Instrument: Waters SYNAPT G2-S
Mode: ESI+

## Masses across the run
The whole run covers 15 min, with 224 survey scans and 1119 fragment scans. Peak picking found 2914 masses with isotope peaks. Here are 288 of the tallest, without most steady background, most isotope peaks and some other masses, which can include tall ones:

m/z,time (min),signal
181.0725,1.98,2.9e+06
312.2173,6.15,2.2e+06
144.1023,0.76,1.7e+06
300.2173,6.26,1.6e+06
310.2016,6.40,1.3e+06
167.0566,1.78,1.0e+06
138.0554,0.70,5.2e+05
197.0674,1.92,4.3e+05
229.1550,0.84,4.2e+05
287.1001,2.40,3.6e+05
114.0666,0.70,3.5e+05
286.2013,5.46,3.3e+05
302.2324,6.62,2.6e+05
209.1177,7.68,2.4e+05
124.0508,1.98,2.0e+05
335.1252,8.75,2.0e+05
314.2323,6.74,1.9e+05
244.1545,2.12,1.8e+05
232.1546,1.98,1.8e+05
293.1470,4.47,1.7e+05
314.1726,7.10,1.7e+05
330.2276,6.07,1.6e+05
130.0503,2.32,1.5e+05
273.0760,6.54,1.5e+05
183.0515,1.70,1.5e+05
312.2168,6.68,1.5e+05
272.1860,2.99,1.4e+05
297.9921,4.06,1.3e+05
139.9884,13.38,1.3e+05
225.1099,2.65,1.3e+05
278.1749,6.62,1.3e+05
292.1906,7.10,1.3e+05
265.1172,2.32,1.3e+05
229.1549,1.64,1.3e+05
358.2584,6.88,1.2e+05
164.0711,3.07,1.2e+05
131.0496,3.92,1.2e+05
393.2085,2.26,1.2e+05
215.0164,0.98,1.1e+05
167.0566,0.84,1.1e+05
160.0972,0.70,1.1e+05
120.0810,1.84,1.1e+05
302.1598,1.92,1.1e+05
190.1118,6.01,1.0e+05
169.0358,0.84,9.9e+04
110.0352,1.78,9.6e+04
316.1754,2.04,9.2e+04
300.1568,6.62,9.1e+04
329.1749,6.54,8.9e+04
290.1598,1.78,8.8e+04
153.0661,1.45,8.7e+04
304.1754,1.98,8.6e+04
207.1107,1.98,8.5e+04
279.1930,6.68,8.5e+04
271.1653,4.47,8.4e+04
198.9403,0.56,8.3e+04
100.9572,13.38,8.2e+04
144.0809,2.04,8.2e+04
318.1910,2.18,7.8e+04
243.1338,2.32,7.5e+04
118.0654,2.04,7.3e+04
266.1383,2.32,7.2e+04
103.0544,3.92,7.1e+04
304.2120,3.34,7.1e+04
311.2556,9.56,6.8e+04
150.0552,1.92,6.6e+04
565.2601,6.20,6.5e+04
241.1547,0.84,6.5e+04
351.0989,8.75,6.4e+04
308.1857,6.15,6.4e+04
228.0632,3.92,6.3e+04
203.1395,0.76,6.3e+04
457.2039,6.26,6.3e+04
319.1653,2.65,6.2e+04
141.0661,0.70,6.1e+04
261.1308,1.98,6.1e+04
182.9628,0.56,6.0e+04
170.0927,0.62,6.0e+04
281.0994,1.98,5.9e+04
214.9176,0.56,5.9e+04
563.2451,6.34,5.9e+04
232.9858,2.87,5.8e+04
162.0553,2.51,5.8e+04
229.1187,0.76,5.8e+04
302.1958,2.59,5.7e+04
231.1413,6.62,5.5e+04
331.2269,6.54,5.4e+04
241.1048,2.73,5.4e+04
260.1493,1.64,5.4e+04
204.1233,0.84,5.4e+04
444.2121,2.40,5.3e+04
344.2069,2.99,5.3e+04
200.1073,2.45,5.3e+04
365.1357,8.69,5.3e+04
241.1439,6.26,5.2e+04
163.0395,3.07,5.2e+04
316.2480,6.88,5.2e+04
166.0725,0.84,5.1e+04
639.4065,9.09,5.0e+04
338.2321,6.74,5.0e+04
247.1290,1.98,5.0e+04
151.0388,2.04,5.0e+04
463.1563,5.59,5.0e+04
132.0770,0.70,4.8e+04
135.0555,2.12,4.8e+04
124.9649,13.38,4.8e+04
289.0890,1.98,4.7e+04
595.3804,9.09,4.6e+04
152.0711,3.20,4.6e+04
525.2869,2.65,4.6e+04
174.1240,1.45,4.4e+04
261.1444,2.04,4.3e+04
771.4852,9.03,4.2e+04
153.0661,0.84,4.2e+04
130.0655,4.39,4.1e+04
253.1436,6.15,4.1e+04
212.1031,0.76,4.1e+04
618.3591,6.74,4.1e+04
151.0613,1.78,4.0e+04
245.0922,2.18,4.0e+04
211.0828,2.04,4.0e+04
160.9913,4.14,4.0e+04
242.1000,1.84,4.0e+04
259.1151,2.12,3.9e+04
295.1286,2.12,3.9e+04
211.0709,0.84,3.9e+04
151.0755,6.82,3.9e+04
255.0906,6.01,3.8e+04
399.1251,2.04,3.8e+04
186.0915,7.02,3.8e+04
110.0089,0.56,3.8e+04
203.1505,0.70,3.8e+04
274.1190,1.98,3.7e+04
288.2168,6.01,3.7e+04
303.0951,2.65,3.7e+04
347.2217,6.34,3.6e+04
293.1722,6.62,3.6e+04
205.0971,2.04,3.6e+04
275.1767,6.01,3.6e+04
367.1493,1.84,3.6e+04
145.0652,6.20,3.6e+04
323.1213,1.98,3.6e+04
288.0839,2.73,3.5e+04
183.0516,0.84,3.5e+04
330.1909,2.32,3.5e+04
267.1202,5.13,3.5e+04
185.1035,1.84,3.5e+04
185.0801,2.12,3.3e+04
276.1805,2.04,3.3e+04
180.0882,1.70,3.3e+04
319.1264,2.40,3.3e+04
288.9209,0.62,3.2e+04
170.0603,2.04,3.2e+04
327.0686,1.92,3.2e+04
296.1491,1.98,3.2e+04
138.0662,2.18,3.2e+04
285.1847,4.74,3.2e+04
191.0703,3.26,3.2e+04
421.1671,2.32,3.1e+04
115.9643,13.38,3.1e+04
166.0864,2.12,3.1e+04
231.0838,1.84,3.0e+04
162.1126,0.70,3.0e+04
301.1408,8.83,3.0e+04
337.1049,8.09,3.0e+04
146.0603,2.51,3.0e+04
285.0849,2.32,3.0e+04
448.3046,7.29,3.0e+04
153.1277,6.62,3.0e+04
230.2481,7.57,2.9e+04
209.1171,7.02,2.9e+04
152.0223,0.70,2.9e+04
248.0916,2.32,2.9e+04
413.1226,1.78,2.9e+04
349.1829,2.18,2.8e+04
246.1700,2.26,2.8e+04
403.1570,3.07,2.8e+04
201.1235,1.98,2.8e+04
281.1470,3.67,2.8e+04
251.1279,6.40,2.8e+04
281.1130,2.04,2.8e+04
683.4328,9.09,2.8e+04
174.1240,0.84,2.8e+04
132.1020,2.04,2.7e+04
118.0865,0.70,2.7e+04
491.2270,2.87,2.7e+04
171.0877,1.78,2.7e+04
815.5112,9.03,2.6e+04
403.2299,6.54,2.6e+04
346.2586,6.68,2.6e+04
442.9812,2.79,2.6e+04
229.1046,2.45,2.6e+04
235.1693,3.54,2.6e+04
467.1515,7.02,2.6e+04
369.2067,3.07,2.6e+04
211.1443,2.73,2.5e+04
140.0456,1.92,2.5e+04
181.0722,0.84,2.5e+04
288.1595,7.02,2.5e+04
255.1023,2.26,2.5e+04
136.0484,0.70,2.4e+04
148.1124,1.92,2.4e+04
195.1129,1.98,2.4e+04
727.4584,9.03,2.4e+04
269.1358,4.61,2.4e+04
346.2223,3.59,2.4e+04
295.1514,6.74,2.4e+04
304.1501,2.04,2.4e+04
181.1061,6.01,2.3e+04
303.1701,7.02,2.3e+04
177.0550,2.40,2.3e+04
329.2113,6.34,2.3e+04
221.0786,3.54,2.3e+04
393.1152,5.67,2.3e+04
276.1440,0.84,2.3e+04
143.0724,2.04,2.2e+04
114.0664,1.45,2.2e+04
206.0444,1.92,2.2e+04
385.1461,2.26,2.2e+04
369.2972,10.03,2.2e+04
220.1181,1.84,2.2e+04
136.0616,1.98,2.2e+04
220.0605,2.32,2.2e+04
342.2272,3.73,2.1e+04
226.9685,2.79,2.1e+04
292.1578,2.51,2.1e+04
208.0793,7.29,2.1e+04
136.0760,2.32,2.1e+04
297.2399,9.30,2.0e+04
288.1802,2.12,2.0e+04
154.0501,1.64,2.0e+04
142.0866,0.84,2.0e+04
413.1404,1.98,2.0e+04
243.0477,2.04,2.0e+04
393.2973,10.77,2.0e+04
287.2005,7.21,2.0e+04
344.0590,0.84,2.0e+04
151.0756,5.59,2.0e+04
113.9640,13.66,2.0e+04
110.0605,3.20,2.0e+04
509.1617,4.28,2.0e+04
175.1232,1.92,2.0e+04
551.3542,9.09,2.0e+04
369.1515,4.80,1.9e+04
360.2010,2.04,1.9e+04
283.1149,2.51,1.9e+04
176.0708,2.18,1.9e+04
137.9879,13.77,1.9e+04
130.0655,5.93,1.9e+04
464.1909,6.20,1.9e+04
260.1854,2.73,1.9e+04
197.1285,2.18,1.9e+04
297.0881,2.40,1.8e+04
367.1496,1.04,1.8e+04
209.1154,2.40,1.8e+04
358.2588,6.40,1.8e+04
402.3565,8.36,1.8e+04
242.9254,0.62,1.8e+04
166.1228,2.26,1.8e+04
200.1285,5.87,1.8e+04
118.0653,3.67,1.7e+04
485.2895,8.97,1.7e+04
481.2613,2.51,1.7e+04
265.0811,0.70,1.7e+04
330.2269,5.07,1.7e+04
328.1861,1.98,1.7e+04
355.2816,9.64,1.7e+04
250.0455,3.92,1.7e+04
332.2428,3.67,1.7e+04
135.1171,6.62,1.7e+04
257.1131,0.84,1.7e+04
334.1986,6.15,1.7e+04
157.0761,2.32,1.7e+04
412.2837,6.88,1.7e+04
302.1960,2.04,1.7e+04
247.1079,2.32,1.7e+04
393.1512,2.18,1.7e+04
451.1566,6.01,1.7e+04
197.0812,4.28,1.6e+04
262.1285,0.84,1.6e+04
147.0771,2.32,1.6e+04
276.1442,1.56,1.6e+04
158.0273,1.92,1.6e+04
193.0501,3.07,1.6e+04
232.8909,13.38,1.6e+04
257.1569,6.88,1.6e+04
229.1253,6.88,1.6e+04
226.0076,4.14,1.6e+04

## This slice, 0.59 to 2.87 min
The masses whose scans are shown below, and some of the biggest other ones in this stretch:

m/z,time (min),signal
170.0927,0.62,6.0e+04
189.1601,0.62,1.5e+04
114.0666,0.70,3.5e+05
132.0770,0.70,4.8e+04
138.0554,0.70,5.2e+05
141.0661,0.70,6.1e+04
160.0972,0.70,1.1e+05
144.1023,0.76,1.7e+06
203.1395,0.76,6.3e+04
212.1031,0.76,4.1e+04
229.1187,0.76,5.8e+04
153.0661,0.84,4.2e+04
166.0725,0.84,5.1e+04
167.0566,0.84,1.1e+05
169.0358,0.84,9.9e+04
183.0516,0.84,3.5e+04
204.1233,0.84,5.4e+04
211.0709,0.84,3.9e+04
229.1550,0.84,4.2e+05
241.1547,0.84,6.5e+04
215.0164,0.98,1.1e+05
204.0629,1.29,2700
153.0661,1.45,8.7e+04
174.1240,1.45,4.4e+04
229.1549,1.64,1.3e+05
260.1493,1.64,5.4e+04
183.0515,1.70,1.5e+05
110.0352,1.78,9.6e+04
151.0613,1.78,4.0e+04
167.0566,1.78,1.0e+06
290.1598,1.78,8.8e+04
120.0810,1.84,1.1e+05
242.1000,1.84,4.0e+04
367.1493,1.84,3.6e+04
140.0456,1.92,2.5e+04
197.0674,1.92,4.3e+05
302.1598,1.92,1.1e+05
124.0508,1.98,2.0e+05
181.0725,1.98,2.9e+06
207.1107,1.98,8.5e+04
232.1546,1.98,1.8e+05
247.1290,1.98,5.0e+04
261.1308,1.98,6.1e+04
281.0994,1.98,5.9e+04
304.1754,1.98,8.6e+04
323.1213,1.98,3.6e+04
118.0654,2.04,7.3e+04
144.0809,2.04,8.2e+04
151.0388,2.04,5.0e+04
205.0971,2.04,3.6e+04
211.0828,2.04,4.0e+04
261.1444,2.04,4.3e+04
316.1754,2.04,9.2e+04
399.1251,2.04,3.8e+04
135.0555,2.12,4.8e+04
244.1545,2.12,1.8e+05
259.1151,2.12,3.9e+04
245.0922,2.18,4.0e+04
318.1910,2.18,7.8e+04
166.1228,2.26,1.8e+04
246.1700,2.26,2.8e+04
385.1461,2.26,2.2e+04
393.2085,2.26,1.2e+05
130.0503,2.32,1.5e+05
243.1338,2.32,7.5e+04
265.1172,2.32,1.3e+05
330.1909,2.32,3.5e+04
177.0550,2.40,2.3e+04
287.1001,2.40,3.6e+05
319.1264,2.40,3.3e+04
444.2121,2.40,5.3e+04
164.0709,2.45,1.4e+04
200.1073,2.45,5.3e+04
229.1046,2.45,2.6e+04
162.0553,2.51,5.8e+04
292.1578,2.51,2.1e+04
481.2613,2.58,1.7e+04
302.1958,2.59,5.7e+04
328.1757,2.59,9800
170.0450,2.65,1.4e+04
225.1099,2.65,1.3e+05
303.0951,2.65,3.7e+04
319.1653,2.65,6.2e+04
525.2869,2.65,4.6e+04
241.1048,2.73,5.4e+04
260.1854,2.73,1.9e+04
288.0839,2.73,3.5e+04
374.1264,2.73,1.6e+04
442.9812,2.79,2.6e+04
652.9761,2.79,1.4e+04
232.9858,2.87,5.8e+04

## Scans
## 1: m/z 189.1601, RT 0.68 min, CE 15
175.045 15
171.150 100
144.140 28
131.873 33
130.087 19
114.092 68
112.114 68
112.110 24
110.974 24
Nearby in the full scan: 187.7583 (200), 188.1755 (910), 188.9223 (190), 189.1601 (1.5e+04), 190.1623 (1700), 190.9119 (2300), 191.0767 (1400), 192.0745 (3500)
Ion formula C9H21N2O2+; adduct and structure open.
Fragment ions: m/z 112.114 C7H14N+ loss of C2H7NO2 | m/z 114.092 C6H12NO+ loss of C3H9NO | m/z 130.087 C6H12NO2+ loss of C3H9N | m/z 144.140 C8H18NO+ loss of CH3NO | m/z 171.150 C9H19N2O+ loss of H2O

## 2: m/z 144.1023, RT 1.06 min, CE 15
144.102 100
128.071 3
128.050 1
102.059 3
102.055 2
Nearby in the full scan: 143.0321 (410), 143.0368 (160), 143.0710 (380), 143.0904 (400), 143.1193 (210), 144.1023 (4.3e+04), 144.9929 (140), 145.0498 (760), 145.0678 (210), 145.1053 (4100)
Ion formula C7H14NO2+; adduct and structure open.
Fragment ions: m/z 102.055 C4H8NO2+ loss of C3H6 | m/z 128.071 C6H10NO2+ loss of CH4 | m/z 144.102 C7H14NO2+ precursor

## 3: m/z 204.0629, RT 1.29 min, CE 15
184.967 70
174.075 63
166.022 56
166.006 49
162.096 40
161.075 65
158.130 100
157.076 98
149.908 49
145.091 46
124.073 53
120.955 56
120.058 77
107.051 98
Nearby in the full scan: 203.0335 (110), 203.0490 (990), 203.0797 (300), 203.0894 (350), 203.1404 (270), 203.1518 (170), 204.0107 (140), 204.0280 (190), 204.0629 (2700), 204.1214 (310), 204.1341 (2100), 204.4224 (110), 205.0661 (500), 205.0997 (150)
Best ion formula, uncertain: C9H11NNaO3+. Another ion of the same compound would help confirm this. Much of the strong signal is not assigned to this ion. The spectrum may be mixed.

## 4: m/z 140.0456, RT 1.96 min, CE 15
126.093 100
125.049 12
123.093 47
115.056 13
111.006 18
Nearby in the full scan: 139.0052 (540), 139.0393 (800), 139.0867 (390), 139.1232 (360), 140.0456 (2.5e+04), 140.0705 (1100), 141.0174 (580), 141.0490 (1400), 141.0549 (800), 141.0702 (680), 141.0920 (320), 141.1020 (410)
Best ion formula, uncertain: C5H6N3O2+. Possibly formed in the source. Much of the strong signal is not assigned to this ion.

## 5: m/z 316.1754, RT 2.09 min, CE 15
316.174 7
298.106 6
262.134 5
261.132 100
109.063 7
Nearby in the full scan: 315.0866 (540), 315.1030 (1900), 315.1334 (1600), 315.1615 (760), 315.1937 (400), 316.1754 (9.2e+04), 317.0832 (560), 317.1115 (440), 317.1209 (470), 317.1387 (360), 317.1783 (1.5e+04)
Best ion formula, uncertain: C15H26NO6+.
Fragment ions: m/z 261.132 C12H21O6+ loss of C3H5N | m/z 316.174 C15H26NO6+ precursor

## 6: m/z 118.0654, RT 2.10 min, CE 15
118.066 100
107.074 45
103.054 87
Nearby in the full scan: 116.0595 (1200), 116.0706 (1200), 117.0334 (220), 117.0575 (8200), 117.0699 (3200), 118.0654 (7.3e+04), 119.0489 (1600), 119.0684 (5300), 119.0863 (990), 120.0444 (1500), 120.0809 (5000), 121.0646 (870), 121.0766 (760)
Ion formula C8H8N+; adduct and structure open. Possibly formed in the source.

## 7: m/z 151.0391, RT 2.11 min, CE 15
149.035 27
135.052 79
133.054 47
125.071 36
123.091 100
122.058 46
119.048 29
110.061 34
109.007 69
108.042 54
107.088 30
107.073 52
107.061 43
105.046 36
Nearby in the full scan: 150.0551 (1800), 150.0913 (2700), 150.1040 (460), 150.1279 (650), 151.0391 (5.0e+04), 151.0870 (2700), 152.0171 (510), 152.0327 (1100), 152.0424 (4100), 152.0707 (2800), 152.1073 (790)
Ion formula C8H7O3+; adduct and structure open. A better scan would help confirm this. Much of the strong signal is not assigned to this ion.

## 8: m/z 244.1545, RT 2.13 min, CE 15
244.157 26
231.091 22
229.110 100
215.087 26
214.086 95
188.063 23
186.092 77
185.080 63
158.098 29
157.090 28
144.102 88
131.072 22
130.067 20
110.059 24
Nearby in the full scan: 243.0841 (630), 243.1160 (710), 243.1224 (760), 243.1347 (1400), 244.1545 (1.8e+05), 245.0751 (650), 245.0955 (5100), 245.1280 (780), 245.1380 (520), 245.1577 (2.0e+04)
Best ion formula, uncertain: C12H22NO4+. A better scan would help confirm this. Much of the strong signal is not assigned to this ion.

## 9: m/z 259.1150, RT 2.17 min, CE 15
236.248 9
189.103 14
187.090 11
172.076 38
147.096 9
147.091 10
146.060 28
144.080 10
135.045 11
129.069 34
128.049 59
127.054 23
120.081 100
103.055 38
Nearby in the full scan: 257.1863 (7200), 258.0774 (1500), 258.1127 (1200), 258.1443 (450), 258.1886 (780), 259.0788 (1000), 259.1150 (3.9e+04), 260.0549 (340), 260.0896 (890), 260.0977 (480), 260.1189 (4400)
Fragments with one fitting formula: 120.081 C8H10N+, 103.055 C8H7+.

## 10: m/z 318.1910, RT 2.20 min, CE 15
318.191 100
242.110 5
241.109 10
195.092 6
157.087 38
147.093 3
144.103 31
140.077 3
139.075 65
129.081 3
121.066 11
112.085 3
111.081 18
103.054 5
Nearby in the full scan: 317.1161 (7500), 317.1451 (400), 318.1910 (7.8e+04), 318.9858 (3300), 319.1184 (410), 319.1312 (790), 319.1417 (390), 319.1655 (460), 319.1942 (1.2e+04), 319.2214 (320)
Probably CAR 8:1;O2, C15H27NO6, as [M+H]+.
Fragment ions: m/z 103.054 C8H7+ | m/z 111.081 C7H11O+ | m/z 121.066 C8H9O+ | m/z 139.075 C8H11O2+ loss of C7H17NO4 | m/z 144.103 C7H14NO2+ loss of C8H14O4 | m/z 157.087 C8H13O3+ loss of C7H15NO3 | m/z 241.109 C12H17O5+ | m/z 318.191 C15H28NO6+ precursor

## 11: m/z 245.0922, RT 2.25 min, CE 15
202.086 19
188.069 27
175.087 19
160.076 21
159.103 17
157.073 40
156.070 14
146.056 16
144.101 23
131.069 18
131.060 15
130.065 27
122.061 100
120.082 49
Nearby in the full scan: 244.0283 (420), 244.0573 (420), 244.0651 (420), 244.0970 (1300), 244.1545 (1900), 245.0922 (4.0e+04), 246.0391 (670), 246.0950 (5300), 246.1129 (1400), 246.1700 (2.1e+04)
Best ion formula, uncertain: C13H13N2O3+. Another ion of the same compound would help confirm this.

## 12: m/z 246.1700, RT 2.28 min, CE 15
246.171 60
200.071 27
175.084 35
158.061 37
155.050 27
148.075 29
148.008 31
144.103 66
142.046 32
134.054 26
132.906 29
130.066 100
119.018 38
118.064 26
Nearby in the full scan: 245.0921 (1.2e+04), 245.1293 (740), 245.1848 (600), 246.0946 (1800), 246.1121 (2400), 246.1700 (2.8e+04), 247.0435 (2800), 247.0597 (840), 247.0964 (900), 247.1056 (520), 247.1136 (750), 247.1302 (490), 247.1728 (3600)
Best ion formula, uncertain: C12H24NO4+. A better scan would help confirm this. Much of the strong signal is not assigned to this ion.

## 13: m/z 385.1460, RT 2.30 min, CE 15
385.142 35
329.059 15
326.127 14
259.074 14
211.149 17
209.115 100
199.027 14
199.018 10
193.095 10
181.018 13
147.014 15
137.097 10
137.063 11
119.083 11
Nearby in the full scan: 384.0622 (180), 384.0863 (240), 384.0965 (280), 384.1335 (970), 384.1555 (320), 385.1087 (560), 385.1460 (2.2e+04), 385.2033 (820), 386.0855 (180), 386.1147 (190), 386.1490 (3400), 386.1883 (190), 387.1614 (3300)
Best ion formula, uncertain: C16H26NaO9+. A better scan would help confirm this.
Fragment ions: m/z 137.097 C9H13O+ | m/z 209.115 C10H18NaO3+ loss of C6H8O6

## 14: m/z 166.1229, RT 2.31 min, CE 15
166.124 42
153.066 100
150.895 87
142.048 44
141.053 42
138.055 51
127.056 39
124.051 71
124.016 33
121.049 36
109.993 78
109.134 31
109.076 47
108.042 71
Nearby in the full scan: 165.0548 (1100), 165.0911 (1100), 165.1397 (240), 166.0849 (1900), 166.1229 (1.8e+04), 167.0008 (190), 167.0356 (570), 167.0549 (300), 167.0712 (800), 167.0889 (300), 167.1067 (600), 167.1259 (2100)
Best ion formula, uncertain: C10H16NO+. A better scan would help confirm this. Much of the strong signal is not assigned to this ion.

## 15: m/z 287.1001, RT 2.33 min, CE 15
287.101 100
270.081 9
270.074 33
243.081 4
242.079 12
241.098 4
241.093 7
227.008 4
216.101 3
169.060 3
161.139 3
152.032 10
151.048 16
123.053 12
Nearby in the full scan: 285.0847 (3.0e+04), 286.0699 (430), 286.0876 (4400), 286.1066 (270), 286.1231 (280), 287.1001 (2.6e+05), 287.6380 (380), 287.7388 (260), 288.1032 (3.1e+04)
[M+Na]+ of C13H16N2O4; best candidate, uncertain: Phenylacetylglutamine, NC(=O)CCC(NC(=O)Cc1ccccc1)C(=O)O.
Ranked candidates for C13H16N2O4 [M+Na]+: Phenylacetylglutamine, NC(=O)CCC(NC(=O)Cc1ccccc1)C(=O)O 0.57 | not listed 0.43
Fragment ions: m/z 123.053 C4H8N2NaO+ loss of C9H8O3 | m/z 151.048 C5H8N2NaO2+ loss of C8H8O2 | m/z 152.032 C5H7NNaO3+ loss of C8H9NO | m/z 169.060 C7H9N2O3+ loss of C6H7NaO | m/z 242.079 C12H13NNaO3+ loss of CH3NO | m/z 270.074 C13H13NNaO4+ loss of NH3 | m/z 287.101 C13H16N2NaO4+ precursor

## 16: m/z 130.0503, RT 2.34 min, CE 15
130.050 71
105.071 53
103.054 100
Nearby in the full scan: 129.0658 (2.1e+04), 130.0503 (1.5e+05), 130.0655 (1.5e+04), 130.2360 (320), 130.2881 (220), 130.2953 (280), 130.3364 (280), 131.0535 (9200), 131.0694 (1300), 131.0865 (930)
Best ion formula, uncertain: C5H8NO3+. Possibly formed in the source. Much of the strong signal is not assigned to this ion.

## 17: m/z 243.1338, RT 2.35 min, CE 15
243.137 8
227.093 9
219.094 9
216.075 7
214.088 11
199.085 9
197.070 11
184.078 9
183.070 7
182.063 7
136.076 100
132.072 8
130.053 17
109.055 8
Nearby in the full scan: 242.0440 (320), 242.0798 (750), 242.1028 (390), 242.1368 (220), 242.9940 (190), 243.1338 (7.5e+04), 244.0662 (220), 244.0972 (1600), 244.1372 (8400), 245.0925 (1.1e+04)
Best ion formula, uncertain: C11H19N2O4+.
Fragment ions: m/z 136.076 C8H10NO+ loss of C3H9NO3

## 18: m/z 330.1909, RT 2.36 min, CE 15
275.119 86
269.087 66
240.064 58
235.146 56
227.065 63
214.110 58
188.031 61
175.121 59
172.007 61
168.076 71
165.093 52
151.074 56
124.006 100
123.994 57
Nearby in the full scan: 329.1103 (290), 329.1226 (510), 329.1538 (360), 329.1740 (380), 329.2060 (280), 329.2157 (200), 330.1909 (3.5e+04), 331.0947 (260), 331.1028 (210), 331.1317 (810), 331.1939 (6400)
Ion formula C16H28NO6+; adduct and structure open. A better scan would help confirm this. Much of the strong signal is not assigned to this ion.

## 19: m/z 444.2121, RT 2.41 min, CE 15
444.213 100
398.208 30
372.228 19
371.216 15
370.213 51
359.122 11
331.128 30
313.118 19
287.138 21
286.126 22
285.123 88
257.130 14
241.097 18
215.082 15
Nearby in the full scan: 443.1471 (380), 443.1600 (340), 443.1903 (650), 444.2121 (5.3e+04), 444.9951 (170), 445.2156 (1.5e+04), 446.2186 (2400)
Best ion formula, uncertain: C23H30N3O6+.
Fragment ions: m/z 215.082 C12H11N2O2+ | m/z 241.097 C14H13N2O2+ | m/z 257.130 C15H17N2O2+ loss of C8H13NO4 | m/z 285.123 C16H17N2O3+ loss of C7H13NO3 | m/z 287.138 C16H19N2O3+ loss of C7H11NO3 | m/z 313.118 C17H17N2O4+ loss of C6H13NO2 | m/z 331.128 C17H19N2O5+ loss of C6H11NO | m/z 359.122 C18H19N2O6+ loss of C5H11N | m/z 370.213 C21H28N3O3+ loss of C2H2O3 | m/z 372.228 C21H30N3O3+ loss of C2O3 | m/z 398.208 C22H28N3O4+ loss of CH2O2 | m/z 444.213 C23H30N3O6+ precursor

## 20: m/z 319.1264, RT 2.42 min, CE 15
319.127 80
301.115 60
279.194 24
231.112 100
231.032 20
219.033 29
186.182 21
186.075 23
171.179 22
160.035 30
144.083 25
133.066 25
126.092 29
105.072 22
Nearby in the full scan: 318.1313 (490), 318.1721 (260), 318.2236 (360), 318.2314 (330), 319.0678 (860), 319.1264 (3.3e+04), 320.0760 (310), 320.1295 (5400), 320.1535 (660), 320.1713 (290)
C14H20N2NaO5+; most likely C14H20N2O5 as [M+Na]+. No structure assigned. A better scan would help confirm this.
Ranked candidates for C14H20N2O5 [M+Na]+: CC(=O)NC(CCCCn1c(C=O)ccc1CO)C(=O)O (in silico) 0.18 | CC=CC1CC(C(=O)O)N2C(=O)CC(O)C(NC(C)=O)C12 0.06 | not listed 0.76
Fragment ions: m/z 126.092 C7H12NO+ loss of C7H8NNaO4 | m/z 133.066 C9H9O+ loss of C5H11N2NaO4 | m/z 301.115 C14H18N2NaO4+ loss of H2O | m/z 319.127 C14H20N2NaO5+ precursor

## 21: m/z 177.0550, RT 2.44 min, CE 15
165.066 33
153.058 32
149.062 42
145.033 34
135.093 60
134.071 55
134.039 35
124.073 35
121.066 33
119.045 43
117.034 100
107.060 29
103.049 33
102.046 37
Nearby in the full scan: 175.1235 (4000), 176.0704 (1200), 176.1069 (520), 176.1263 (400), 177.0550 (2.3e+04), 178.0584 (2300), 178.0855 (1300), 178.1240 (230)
Best ion formula, uncertain: C10H9O3+. Much of the strong signal is not assigned to this ion.

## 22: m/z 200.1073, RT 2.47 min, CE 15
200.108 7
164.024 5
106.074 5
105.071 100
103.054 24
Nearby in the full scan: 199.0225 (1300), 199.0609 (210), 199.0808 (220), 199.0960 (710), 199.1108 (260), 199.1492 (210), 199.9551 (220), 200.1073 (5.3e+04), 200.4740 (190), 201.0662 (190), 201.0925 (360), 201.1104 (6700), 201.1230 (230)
Best ion formula, uncertain: C13H14NO+. A better scan would help confirm this.
Fragment ions: m/z 103.054 C8H7+ loss of C5H7NO | m/z 105.071 C8H9+ loss of C5H5NO | m/z 200.108 C13H14NO+ precursor

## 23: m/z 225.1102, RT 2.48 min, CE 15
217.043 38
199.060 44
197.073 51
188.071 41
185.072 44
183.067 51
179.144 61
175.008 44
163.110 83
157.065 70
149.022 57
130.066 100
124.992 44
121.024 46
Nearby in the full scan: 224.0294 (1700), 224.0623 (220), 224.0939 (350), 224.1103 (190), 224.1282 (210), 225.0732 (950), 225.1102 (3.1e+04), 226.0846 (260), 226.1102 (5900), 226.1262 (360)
Fragments with one fitting formula: 130.066 C9H8N+.

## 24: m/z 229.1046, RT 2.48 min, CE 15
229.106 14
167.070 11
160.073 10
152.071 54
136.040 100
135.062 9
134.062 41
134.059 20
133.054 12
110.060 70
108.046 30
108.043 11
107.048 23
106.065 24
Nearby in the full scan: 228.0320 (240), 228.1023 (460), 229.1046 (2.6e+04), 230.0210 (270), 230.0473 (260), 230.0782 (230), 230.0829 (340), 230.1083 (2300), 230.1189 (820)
Fragments with one fitting formula: 106.065 C7H8N+.

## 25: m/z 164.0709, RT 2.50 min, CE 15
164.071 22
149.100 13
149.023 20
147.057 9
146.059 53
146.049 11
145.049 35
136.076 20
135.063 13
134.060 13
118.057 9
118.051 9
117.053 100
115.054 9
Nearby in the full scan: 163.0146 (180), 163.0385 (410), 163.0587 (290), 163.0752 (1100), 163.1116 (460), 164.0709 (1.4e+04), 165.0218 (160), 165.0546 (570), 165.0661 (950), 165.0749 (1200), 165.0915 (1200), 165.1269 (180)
Best ion formula, uncertain: C9H10NO2+. Much of the strong signal is not assigned to this ion.

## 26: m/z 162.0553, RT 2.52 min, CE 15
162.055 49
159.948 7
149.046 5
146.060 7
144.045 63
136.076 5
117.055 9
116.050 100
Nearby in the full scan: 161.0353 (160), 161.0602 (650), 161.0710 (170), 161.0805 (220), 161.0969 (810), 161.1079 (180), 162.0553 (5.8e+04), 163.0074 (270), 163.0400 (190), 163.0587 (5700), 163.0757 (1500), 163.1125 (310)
C9H8NO2+; most likely C9H7NO2 as [M+H]+. No structure assigned. A better scan would help confirm this.
Ranked candidates for C9H7NO2 [M+H]+: 2,8-Quinolinediol, O=c1ccc2cccc(O)c2[nH]1 0.26 | 3-hydroxy-1H-quinolin-2-one, O=c1[nH]c2ccccc2cc1O 0.07 | 2,4-Quinolinediol, Oc1cc(O)c2ccccc2n1 0.04 | not listed 0.63
Fragment ions: m/z 116.050 C8H6N+ loss of CH2O2 | m/z 144.045 C9H6NO+ loss of H2O | m/z 162.055 C9H8NO2+ precursor

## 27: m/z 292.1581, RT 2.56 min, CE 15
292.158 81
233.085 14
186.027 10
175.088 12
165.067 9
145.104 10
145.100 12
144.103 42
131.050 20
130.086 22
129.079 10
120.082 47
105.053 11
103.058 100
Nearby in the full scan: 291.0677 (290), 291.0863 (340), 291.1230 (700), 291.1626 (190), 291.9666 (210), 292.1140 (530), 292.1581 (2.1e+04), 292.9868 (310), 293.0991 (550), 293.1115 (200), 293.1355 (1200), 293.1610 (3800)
Mass differences fit C3H9N to 233.085. Tentative formulas, best first: C13H26NO4S+, score 0.77. The first would be C13H25NO4S as [M+H]+. If C13H26NO4S+: assigned ions: 233.085 C10H17O4S+, 144.103 C7H14NO2+, 131.050 C9H7O+, 130.086 C6H12NO2+, 120.082 C8H10N+, 103.058 C5H11S+.

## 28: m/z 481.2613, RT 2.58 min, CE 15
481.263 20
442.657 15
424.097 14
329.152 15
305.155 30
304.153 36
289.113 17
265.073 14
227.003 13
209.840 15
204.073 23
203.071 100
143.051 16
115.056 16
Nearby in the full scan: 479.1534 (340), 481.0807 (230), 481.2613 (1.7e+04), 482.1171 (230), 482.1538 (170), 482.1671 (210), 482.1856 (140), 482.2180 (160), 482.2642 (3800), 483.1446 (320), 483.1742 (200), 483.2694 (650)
Best ion formula, uncertain: C20H42NaO11+. Another ion of the same compound would help confirm this. Much of the strong signal is not assigned to this ion.

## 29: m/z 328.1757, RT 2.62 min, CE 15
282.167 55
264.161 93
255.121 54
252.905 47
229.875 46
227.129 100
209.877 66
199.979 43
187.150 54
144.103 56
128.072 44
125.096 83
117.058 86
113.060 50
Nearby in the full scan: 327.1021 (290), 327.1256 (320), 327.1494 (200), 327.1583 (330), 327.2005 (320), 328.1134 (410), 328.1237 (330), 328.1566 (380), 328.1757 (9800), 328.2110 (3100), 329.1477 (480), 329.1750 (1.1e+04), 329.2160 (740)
Best ion formula, uncertain: C16H26NO6+.

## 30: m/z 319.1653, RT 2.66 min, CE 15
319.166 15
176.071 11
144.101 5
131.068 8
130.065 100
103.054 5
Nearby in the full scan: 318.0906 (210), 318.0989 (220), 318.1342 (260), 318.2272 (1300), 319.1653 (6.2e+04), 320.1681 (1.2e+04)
[M+H]+ of C17H22N2O4; best candidate, uncertain: C[N+](C)(C)CC(CC(=O)[O-])OC(=O)Cc1c[nH]c2ccccc12.
Ranked candidates for C17H22N2O4 [M+H]+: C[N+](C)(C)CC(CC(=O)[O-])OC(=O)Cc1c[nH]c2ccccc12 0.61 | not listed 0.39
Fragment ions: m/z 103.054 C8H7+ | m/z 130.065 C9H8N+ loss of C8H15NO4 | m/z 144.101 C7H14NO2+ loss of C10H9NO2 | m/z 176.071 C10H10NO2+ loss of C7H13NO2 | m/z 319.166 C17H23N2O4+ precursor

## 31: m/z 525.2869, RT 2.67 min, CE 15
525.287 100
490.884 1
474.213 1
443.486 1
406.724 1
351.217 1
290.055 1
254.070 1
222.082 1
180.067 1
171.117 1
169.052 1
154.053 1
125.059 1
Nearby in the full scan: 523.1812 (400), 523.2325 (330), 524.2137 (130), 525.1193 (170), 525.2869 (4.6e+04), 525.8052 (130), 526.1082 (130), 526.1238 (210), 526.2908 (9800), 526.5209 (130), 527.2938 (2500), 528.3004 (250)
Ion formula C22H46NaO12+; adduct and structure open. Another ion of the same compound would help confirm this.

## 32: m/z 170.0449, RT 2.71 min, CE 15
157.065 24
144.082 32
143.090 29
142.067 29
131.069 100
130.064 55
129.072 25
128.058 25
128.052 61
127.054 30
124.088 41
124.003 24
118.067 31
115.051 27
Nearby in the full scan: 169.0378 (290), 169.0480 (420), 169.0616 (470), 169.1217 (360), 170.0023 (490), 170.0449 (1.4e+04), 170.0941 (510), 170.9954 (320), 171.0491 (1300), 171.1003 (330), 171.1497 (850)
Best ion formula, uncertain: C7H8NO4+. A better scan would help confirm this. Much of the strong signal is not assigned to this ion.

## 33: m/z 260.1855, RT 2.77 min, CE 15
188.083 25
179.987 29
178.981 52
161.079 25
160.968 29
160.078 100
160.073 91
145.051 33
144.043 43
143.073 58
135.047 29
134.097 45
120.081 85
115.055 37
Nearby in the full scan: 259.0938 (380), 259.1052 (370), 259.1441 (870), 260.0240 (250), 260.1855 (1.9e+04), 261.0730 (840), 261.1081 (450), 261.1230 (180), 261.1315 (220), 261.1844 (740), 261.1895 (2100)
Not annotated.

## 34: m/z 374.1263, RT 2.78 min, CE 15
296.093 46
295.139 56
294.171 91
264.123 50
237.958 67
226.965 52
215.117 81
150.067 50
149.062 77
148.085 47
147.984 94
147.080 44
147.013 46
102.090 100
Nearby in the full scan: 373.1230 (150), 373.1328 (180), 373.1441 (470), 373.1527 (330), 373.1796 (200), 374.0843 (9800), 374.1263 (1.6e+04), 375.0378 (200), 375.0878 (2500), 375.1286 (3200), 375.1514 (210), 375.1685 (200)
C16H24NO7S+; most likely C16H23NO7S as [M+H]+. No structure assigned. A better scan would help confirm this.
Ranked candidates for C16H23NO7S [M+H]+: O=C(CCCCc1ccc(O)c(OS(=O)(=O)O)c1)N1CCC(O)CC1 0.25 | not listed 0.75
Fragment ions: m/z 102.090 C5H12NO+ | m/z 147.080 C10H11O+ | m/z 149.062 C6H13O2S+ | m/z 264.123 C14H18NO4+ loss of C2H6O3S | m/z 294.171 C16H24NO4+ loss of SO3

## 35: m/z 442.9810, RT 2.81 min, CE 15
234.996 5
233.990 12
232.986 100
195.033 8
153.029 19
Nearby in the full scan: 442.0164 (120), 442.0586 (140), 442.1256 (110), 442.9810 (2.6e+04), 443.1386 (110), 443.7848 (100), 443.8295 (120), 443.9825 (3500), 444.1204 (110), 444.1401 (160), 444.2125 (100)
Likely inorganic or metal-containing ion.

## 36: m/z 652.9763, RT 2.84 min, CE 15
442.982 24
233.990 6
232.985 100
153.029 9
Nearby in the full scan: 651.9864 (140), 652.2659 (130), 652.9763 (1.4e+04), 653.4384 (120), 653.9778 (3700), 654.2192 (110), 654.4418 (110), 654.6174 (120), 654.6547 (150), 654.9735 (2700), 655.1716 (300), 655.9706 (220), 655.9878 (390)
Likely inorganic or metal-containing ion.

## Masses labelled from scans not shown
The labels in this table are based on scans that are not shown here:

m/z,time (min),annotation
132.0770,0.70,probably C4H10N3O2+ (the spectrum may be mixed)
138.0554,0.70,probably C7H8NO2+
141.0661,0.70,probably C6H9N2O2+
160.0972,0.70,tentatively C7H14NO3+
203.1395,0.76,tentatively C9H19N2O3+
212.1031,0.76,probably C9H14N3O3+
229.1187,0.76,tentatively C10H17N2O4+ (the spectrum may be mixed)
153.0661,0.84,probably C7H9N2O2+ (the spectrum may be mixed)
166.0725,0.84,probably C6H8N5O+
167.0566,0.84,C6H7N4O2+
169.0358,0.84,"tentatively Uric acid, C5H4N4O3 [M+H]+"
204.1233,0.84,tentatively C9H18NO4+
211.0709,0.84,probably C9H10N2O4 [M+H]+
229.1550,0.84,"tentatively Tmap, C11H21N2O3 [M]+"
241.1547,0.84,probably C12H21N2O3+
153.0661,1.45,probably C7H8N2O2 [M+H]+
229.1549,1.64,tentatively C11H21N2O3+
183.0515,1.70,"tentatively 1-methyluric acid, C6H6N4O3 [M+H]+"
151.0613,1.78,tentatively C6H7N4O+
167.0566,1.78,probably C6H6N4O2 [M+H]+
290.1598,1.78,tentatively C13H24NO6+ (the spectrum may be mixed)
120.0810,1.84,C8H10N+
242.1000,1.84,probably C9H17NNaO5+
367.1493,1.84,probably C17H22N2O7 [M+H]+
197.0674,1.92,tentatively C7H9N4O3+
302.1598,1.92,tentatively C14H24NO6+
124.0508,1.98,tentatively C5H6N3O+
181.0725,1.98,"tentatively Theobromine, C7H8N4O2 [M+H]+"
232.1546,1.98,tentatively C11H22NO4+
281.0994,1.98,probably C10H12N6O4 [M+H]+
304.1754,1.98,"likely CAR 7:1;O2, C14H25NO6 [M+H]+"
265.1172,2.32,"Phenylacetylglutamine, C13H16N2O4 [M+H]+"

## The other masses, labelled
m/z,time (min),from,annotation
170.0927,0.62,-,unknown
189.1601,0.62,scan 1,C9H21N2O2+
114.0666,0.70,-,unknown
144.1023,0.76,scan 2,C7H14NO2+
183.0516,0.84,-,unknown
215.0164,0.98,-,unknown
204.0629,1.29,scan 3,tentatively C9H11NNaO3+ (the spectrum may be mixed)
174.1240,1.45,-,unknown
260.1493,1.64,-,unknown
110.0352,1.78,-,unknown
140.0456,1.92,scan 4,tentatively C5H6N3O2+ (the spectrum may be mixed)
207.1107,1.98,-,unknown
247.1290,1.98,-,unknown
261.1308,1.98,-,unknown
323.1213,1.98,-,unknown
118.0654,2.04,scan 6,probably C8H8N+
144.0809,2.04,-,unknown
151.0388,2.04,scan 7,probably C8H7O3+ (the spectrum may be mixed)
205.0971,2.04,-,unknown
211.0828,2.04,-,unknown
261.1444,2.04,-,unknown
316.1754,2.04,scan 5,tentatively C15H26NO6+
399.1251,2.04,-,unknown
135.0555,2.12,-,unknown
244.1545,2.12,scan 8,tentatively C12H22NO4+ (the spectrum may be mixed)
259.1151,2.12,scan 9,unknown
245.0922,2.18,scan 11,tentatively C13H13N2O3+
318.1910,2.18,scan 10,"likely CAR 8:1;O2, C15H27NO6 [M+H]+"
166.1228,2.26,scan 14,tentatively C10H16NO+ (the spectrum may be mixed)
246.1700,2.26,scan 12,tentatively C12H24NO4+ (the spectrum may be mixed)
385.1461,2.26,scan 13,tentatively C16H26NaO9+
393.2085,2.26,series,"probably an ethoxylated polymer, in a series with steps of C2H4O"
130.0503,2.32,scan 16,tentatively C5H8NO3+ (the spectrum may be mixed)
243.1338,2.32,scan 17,tentatively C11H19N2O4+
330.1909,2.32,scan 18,probably C16H28NO6+ (the spectrum may be mixed)
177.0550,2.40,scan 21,tentatively C10H9O3+ (the spectrum may be mixed)
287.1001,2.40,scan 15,"tentatively Phenylacetylglutamine, C13H16N2O4 [M+Na]+"
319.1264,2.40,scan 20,probably C14H20N2O5 [M+Na]+
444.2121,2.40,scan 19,tentatively C23H30N3O6+
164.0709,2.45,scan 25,tentatively C9H10NO2+ (the spectrum may be mixed)
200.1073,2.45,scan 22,tentatively C13H14NO+
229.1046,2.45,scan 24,unknown
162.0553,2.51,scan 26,probably C9H7NO2 [M+H]+
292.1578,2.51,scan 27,unknown
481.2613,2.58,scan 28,tentatively C20H42NaO11+ (the spectrum may be mixed)
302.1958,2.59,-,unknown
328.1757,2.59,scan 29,tentatively C16H26NO6+
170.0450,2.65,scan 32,tentatively C7H8NO4+ (the spectrum may be mixed)
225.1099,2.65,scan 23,unknown
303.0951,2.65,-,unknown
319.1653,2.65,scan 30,"tentatively C[N+](C)(C)CC(CC(=O)[O-])OC(=O)Cc1c[nH]c2ccccc12, C17H22N2O4 [M+H]+"
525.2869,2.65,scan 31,"probably C22H46NaO12+, in a PEG-type series, so probably a contaminant"
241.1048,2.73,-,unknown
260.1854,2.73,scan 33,unknown
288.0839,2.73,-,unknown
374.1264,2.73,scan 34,probably C16H23NO7S [M+H]+
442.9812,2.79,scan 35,probably an inorganic or metal-containing ion
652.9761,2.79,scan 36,probably an inorganic or metal-containing ion
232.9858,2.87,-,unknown